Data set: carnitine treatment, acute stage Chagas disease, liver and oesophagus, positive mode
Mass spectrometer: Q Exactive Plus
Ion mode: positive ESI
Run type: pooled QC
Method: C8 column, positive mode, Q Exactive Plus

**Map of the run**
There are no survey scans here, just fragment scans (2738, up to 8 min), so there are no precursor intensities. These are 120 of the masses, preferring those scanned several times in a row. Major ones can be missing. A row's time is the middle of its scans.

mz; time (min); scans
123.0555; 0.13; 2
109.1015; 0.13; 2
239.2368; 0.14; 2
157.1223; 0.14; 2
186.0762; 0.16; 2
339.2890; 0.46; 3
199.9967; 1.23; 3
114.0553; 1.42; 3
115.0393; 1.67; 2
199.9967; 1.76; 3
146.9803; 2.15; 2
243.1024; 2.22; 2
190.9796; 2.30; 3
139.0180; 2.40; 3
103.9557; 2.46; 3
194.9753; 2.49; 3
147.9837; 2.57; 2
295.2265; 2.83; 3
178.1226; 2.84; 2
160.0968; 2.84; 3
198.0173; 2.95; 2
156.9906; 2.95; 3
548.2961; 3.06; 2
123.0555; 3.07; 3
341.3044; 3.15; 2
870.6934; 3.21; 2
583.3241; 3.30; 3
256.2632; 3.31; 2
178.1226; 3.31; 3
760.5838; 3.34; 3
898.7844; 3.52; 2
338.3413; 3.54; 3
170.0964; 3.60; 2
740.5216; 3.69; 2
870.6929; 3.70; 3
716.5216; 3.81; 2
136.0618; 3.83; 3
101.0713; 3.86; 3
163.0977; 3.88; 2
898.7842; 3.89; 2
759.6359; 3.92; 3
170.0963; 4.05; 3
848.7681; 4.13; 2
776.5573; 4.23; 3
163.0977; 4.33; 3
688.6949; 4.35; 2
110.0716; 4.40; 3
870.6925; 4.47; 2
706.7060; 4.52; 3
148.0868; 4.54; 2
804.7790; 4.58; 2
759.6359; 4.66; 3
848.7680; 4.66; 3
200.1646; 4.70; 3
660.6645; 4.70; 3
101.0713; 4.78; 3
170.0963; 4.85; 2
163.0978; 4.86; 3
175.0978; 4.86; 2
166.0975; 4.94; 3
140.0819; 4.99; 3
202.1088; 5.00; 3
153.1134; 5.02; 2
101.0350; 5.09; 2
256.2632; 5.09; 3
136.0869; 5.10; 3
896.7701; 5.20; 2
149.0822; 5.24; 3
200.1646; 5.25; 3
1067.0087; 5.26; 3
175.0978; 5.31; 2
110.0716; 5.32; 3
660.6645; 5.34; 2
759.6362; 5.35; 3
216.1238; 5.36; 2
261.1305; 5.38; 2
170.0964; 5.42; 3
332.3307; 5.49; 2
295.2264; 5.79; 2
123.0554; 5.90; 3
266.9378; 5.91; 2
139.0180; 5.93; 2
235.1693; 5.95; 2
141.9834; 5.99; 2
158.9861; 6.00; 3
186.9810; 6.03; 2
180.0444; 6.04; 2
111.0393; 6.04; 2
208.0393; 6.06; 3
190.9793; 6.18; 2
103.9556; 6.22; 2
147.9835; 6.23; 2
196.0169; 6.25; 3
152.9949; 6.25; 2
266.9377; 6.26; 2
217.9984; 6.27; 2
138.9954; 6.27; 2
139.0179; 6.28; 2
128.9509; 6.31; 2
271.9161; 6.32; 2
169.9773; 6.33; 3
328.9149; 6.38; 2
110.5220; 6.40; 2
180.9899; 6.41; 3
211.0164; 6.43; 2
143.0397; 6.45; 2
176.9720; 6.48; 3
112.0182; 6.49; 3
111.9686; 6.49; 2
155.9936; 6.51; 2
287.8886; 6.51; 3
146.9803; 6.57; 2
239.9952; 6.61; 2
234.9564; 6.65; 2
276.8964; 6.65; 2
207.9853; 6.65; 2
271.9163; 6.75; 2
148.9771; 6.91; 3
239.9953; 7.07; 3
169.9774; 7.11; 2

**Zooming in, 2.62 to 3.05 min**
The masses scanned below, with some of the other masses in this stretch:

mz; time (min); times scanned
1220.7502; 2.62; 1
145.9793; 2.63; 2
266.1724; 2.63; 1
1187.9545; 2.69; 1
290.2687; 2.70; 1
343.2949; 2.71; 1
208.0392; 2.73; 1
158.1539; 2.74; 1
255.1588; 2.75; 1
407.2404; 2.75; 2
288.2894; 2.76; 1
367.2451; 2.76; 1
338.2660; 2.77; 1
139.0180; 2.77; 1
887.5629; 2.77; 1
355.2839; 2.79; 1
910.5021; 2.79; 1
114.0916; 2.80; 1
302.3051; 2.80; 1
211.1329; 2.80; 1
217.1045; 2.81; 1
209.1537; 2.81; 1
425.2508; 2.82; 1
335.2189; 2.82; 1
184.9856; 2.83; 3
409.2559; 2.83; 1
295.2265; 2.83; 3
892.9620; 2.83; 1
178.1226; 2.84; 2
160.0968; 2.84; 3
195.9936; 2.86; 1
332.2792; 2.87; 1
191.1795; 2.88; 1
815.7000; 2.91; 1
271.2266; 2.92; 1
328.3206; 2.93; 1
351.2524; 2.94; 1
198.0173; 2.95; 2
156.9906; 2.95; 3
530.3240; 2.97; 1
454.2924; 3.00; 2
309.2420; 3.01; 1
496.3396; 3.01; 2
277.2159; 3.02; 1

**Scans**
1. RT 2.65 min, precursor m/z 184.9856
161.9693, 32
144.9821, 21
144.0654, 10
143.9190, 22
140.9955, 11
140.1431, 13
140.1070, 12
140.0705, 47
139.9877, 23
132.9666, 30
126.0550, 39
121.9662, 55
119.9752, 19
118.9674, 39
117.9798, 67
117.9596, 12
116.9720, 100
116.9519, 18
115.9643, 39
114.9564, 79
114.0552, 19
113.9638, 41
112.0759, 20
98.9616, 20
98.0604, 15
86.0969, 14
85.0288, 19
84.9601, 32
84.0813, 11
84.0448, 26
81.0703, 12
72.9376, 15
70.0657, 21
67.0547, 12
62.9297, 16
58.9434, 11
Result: Likely inorganic or metal-containing ion. This scan alone may not settle the call.

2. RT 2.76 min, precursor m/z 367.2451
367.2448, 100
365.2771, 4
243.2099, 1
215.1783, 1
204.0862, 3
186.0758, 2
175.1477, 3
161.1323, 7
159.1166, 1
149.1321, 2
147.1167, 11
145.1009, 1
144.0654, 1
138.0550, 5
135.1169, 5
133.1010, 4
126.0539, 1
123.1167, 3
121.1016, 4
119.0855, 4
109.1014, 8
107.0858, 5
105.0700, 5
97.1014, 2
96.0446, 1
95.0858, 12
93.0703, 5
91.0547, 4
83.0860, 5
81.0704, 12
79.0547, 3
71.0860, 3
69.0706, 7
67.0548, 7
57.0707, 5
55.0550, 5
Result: By mass alone: 147.1167 C11H15+, 144.0654 C6H10NO3+, 138.0550 C7H8NO2+, 135.1169 C10H15+, 133.1010 C10H13+, 123.1167 C9H15+, 121.1016 C9H13+, 119.0855 C9H11+, 109.1014 C8H13+, 107.0858 C8H11+, 105.0700 C8H9+, 97.1014 C7H13+, 96.0446 C5H6NO+, 95.0858 C7H11+, 93.0703 C7H9+, 91.0547 C7H7+, 83.0860 C6H11+, 81.0704 C6H9+, 79.0547 C6H7+, 71.0860 C5H11+, 67.0548 C5H7+. No confident formula. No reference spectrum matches.

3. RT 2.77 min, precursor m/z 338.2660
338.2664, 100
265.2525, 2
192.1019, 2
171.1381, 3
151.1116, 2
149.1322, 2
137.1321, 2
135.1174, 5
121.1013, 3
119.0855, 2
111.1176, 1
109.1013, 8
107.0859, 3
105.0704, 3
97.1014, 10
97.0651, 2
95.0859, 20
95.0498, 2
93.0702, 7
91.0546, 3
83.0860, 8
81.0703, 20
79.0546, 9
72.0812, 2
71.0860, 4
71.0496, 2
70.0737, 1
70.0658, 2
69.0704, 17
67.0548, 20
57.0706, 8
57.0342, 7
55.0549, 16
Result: C18H37NNaO3+; most likely C18H37NO3 as [M+Na]+. No structure assigned. Another ion of the same compound would help confirm this.
Annotated peaks: 55.0549: C4H7+; 57.0342: C3H5O+; 57.0706: C4H9+; 67.0548: C5H7+; 69.0704: C5H9+; 70.0658: C4H8N+; 71.0496: C4H7O+; 71.0860: C5H11+; 72.0812: C4H10N+; 79.0546: C6H7+; 81.0703: C6H9+; 83.0860: C6H11+; 91.0546: C7H7+; 93.0702: C7H9+; 95.0498: C6H7O+; 95.0859: C7H11+; 97.0651: C6H9O+; 97.1014: C7H13+; 105.0704: C8H9+; 107.0859: C8H11+; 109.1013: C8H13+; 111.1176: C8H15+; 119.0855: C9H11+; 121.1013: C9H13+; 135.1174: C10H15+; 137.1321: C10H17+; 149.1322: C11H17+; 151.1116: C10H15O+; 171.1381: C10H19O2+; 265.2525: C18H33O+; 338.2664: precursor

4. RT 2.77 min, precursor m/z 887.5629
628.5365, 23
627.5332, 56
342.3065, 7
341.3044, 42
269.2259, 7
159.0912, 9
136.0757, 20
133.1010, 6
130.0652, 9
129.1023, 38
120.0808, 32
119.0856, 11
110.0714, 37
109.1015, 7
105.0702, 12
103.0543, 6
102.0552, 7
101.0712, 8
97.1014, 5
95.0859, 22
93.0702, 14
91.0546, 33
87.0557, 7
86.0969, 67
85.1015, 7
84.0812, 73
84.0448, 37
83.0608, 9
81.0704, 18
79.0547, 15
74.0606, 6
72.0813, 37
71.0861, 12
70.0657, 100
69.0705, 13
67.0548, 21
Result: By mass alone: 136.0757 C8H10NO+, 133.1010 C10H13+, 130.0652 C9H8N+, 129.1023 C6H13N2O+, 120.0808 C8H10N+, 119.0856 C9H11+, 110.0714 C5H8N3+, 109.1015 C8H13+, 105.0702 C8H9+, 103.0543 C8H7+, 102.0552 C4H8NO2+, 101.0712 C4H9N2O+, 97.1014 C7H13+, 95.0859 C7H11+, 93.0702 C7H9+, 91.0546 C7H7+, 87.0557 C3H7N2O+, 86.0969 C5H12N+, 85.1015 C6H13+, 84.0812 C5H10N+, 84.0448 C4H6NO+, 83.0608 C4H7N2+, 81.0704 C6H9+, 79.0547 C6H7+, 74.0606 C3H8NO+, 72.0813 C4H10N+, 71.0861 C5H11+, 70.0657 C4H8N+, 69.0705 C5H9+, 67.0548 C5H7+. No confident formula. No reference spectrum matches.

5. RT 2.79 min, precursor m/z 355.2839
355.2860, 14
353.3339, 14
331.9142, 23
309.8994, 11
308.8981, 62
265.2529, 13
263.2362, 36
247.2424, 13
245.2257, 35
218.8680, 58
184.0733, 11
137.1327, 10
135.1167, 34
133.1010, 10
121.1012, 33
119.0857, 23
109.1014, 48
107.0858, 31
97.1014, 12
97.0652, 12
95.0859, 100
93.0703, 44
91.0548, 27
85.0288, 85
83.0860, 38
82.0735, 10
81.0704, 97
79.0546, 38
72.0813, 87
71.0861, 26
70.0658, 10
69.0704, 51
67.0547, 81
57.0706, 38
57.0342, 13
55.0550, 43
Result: By mass alone: 137.1327 C10H17+, 135.1167 C10H15+, 133.1010 C10H13+, 121.1012 C9H13+, 119.0857 C9H11+, 109.1014 C8H13+, 107.0858 C8H11+, 97.1014 C7H13+, 97.0652 C6H9O+, 95.0859 C7H11+, 93.0703 C7H9+, 91.0548 C7H7+, 85.0288 C4H5O2+, 83.0860 C6H11+, 81.0704 C6H9+, 79.0546 C6H7+, 72.0813 C4H10N+, 71.0861 C5H11+, 69.0704 C5H9+, 67.0547 C5H7+. No confident formula. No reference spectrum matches.

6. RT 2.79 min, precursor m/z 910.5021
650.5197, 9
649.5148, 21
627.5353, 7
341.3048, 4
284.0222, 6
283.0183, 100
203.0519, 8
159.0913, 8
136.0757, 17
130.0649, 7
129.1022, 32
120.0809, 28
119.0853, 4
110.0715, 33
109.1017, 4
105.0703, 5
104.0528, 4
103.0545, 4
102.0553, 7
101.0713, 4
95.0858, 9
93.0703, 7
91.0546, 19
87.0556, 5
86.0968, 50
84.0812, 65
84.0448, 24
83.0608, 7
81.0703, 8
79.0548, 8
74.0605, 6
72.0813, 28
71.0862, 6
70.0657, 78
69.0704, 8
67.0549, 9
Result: By mass alone: 136.0757 C8H10NO+, 129.1022 C6H13N2O+, 120.0809 C8H10N+, 110.0715 C5H8N3+, 102.0553 C4H8NO2+, 95.0858 C7H11+, 93.0703 C7H9+, 91.0546 C7H7+, 86.0968 C5H12N+, 84.0812 C5H10N+, 84.0448 C4H6NO+, 83.0608 C4H7N2+, 81.0703 C6H9+, 79.0548 C6H7+, 74.0605 C3H8NO+, 72.0813 C4H10N+, 71.0862 C5H11+, 70.0657 C4H8N+, 69.0704 C5H9+, 67.0549 C5H7+. No confident formula. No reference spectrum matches.

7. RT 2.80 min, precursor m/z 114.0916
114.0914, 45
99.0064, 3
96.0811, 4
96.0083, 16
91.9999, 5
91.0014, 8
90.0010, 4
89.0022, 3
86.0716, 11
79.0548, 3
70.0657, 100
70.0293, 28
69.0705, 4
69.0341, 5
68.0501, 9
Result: C6H12NO+; most likely C6H11NO as [M+H]+. No structure assigned.
Annotated peaks: 68.0501: C4H6N+ (C2H6O lost); 69.0341: C4H5O+ (C2H7N lost); 69.0705: C5H9+ (CH3NO lost); 70.0293: C3H4NO+ (C3H8 lost); 70.0657: C4H8N+ (C2H4O lost); 114.0914: precursor

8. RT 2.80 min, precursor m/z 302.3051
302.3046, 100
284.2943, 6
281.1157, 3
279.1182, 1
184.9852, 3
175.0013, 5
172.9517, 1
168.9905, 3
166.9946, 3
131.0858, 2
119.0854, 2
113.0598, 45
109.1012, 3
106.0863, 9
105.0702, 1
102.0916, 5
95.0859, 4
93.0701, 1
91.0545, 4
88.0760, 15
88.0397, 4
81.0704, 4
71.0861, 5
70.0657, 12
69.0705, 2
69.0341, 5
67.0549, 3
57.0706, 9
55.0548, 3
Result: Ion formula C18H40NO2+; adduct and structure open.
Annotated peaks: 55.0548: C4H7+; 57.0706: C4H9+; 67.0549: C5H7+; 69.0341: C4H5O+; 69.0705: C5H9+; 71.0861: C5H11+; 81.0704: C6H9+; 95.0859: C7H11+; 109.1012: C8H13+; 302.3046: precursor

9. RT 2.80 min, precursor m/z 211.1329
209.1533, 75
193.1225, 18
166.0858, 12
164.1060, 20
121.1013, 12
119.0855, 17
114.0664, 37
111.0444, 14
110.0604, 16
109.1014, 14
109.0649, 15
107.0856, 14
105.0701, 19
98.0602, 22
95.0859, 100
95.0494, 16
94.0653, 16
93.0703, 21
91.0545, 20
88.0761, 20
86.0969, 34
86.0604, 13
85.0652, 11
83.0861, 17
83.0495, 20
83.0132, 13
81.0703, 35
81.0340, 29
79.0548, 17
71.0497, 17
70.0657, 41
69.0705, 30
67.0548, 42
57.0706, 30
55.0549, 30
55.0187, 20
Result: Precursor loses H2O to 193.1225. By mass alone: 121.1013 C9H13+, 119.0855 C9H11+, 111.0444 C6H7O2+, 109.1014 C8H13+, 109.0649 C7H9O+, 107.0856 C8H11+, 105.0701 C8H9+, 95.0859 C7H11+, 95.0494 C6H7O+, 93.0703 C7H9+, 91.0545 C7H7+, 88.0761 C4H10NO+, 86.0969 C5H12N+, 85.0652 C5H9O+, 83.0861 C6H11+, 83.0495 C5H7O+, 83.0132 C4H3O2+, 81.0703 C6H9+, 81.0340 C5H5O+, 79.0548 C6H7+, 71.0497 C4H7O+, 69.0705 C5H9+, 67.0548 C5H7+. No confident formula. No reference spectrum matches.

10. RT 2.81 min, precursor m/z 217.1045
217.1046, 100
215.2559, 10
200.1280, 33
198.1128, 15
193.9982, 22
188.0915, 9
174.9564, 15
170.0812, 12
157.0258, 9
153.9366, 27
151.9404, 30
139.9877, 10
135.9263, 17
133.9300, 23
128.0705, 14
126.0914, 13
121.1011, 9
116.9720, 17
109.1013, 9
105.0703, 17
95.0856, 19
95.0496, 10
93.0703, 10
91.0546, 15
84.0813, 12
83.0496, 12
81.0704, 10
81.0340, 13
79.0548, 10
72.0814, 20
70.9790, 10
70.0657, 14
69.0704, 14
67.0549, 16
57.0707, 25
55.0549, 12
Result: By mass alone: 170.0812 C8H12NO3+, 126.0914 C7H12NO+, 105.0703 C8H9+, 93.0703 C7H9+, 91.0546 C7H7+, 84.0813 C5H10N+, 81.0704 C6H9+, 79.0548 C6H7+, 67.0549 C5H7+. No confident formula. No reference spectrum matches.

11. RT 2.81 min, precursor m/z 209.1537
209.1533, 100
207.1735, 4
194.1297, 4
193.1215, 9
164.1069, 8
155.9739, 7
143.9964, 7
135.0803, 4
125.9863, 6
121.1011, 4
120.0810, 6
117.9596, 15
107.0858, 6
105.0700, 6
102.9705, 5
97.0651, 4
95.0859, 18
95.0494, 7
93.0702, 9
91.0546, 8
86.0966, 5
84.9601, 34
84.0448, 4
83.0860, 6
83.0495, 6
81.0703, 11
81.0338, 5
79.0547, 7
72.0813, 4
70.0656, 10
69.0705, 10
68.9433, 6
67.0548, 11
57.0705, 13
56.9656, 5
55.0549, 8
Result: By mass alone: 164.1069 C10H14NO+, 135.0803 C9H11O+, 121.1011 C9H13+, 107.0858 C8H11+, 105.0700 C8H9+, 97.0651 C6H9O+, 95.0859 C7H11+, 95.0494 C6H7O+, 93.0702 C7H9+, 91.0546 C7H7+, 86.0966 C5H12N+, 83.0860 C6H11+, 83.0495 C5H7O+, 81.0703 C6H9+, 81.0338 C5H5O+, 79.0547 C6H7+, 72.0813 C4H10N+, 69.0705 C5H9+, 67.0548 C5H7+. No confident formula. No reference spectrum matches.

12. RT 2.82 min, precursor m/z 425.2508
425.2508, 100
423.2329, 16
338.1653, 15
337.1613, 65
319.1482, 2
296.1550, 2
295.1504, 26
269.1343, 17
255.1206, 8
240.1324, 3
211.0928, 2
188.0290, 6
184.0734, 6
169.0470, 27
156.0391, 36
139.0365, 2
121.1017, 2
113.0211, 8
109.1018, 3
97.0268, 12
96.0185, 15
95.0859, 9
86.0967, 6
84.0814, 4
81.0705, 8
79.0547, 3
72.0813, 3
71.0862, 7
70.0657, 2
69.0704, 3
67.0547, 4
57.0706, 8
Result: C21H38NaO7+; most likely C21H38O7 as [M+Na]+. No structure assigned.

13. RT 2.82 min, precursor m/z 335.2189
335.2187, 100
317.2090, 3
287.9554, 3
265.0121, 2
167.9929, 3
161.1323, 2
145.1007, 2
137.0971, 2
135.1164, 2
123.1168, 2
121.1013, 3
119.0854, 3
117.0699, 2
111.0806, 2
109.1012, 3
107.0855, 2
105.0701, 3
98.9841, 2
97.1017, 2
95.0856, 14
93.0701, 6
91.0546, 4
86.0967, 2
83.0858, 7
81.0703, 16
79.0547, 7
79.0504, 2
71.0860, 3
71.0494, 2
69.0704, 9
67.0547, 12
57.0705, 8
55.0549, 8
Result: Precursor loses H2O to 317.2090. By mass alone: 123.1168 C9H15+, 121.1013 C9H13+, 119.0854 C9H11+, 117.0699 C9H9+, 111.0806 C7H11O+, 109.1012 C8H13+, 107.0855 C8H11+, 105.0701 C8H9+, 97.1017 C7H13+, 95.0856 C7H11+, 93.0701 C7H9+, 91.0546 C7H7+, 86.0967 C5H12N+, 83.0858 C6H11+, 81.0703 C6H9+, 79.0547 C6H7+, 71.0860 C5H11+, 71.0494 C4H7O+, 69.0704 C5H9+, 67.0547 C5H7+. No confident formula. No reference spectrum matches.

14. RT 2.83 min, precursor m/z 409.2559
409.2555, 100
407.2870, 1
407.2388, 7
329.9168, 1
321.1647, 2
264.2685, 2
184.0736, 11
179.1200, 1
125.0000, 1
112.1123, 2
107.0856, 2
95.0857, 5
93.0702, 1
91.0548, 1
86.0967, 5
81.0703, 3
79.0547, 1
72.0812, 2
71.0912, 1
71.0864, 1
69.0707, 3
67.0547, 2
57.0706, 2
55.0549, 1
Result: By mass alone: 112.1123 C7H14N+, 107.0856 C8H11+, 95.0857 C7H11+, 93.0702 C7H9+, 91.0548 C7H7+, 86.0967 C5H12N+, 81.0703 C6H9+, 79.0547 C6H7+, 72.0812 C4H10N+, 67.0547 C5H7+. No confident formula. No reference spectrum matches.

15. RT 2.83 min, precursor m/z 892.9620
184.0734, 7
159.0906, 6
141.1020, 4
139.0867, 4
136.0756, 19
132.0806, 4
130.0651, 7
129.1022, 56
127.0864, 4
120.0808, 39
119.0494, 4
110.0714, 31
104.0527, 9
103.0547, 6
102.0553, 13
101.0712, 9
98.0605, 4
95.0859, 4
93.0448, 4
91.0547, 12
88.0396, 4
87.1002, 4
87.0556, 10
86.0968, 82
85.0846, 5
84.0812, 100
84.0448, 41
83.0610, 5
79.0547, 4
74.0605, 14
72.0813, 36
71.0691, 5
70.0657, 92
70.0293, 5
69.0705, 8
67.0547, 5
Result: By mass alone: 136.0756 C8H10NO+, 130.0651 C9H8N+, 129.1022 C6H13N2O+, 120.0808 C8H10N+, 110.0714 C5H8N3+, 103.0547 C8H7+, 102.0553 C4H8NO2+, 101.0712 C4H9N2O+, 91.0547 C7H7+, 87.0556 C3H7N2O+, 86.0968 C5H12N+, 84.0812 C5H10N+, 84.0448 C4H6NO+, 74.0605 C3H8NO+, 72.0813 C4H10N+, 70.0657 C4H8N+, 69.0705 C5H9+, 67.0547 C5H7+. No confident formula. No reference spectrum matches.

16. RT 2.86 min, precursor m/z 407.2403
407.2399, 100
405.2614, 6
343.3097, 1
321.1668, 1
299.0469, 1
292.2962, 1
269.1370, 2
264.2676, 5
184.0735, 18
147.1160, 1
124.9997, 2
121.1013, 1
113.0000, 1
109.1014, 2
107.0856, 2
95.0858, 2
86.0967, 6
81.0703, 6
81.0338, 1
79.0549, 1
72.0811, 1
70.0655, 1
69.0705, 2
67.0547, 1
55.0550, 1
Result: By mass alone: 121.1013 C9H13+, 109.1014 C8H13+, 107.0856 C8H11+, 95.0858 C7H11+, 86.0967 C5H12N+, 81.0703 C6H9+, 81.0338 C5H5O+, 79.0549 C6H7+, 72.0811 C4H10N+, 70.0655 C4H8N+, 69.0705 C5H9+, 67.0547 C5H7+. No confident formula. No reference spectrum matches.

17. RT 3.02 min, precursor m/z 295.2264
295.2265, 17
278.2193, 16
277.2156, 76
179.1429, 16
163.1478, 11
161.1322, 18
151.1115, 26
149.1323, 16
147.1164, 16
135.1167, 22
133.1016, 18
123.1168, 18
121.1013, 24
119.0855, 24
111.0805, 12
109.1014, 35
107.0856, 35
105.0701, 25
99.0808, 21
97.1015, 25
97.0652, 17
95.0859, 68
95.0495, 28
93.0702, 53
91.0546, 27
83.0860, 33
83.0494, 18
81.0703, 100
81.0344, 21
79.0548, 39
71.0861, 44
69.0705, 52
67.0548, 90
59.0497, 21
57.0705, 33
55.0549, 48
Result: Ion formula C18H31O3+; adduct and structure open.
Annotated peaks: 55.0549: C4H7+; 57.0705: C4H9+; 59.0497: C3H7O+; 67.0548: C5H7+; 69.0705: C5H9+; 71.0861: C5H11+; 79.0548: C6H7+; 81.0344: C5H5O+; 81.0703: C6H9+; 83.0494: C5H7O+; 83.0860: C6H11+; 91.0546: C7H7+; 93.0702: C7H9+; 95.0495: C6H7O+; 95.0859: C7H11+; 97.0652: C6H9O+; 97.1015: C7H13+; 99.0808: C6H11O+; 105.0701: C8H9+; 107.0856: C8H11+; 109.1014: C8H13+; 111.0805: C7H11O+; 119.0855: C9H11+; 121.1013: C9H13+; 123.1168: C9H15+; 133.1016: C10H13+; 135.1167: C10H15+; 147.1164: C11H15+; 149.1323: C11H17+; 151.1115: C10H15O+; 161.1322: C12H17+; 163.1478: C12H19+; 179.1429: C12H19O+; 295.2265: precursor

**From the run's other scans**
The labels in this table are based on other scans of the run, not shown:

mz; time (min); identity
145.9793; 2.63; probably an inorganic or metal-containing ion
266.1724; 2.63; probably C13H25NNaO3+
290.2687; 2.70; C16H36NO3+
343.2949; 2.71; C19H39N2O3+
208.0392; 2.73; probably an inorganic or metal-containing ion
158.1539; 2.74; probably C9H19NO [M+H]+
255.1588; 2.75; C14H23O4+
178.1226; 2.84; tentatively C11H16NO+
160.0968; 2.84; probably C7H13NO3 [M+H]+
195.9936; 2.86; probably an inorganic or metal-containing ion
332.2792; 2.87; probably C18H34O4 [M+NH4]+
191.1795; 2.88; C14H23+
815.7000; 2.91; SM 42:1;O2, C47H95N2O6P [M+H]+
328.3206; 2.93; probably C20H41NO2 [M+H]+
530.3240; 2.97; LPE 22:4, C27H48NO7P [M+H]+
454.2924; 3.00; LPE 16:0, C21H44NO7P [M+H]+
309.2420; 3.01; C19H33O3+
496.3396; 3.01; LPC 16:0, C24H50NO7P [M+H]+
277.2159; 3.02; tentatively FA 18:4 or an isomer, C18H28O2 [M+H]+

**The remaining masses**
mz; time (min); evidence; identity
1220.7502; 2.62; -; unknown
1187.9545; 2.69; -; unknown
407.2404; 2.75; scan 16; unknown
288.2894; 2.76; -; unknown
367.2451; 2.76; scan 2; unknown
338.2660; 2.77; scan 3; probably C18H37NO3 [M+Na]+
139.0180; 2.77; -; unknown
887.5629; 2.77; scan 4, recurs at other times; unknown (perhaps background, or a peak's tail)
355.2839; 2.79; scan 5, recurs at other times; unknown (perhaps background, or a peak's tail)
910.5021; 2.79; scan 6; unknown
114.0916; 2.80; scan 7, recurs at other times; probably C6H11NO [M+H]+ (perhaps background, or a peak's tail)
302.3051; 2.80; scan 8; C18H40NO2+
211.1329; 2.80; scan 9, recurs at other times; unknown (perhaps background, or a peak's tail)
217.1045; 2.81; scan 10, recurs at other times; unknown (perhaps background, or a peak's tail)
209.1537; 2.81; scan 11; unknown
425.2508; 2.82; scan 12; probably C21H38O7 [M+Na]+
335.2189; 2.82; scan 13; unknown
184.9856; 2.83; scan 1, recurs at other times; probably an inorganic or metal-containing ion (perhaps background, or a peak's tail)
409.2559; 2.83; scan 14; unknown
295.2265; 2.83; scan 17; C18H31O3+
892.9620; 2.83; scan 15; unknown
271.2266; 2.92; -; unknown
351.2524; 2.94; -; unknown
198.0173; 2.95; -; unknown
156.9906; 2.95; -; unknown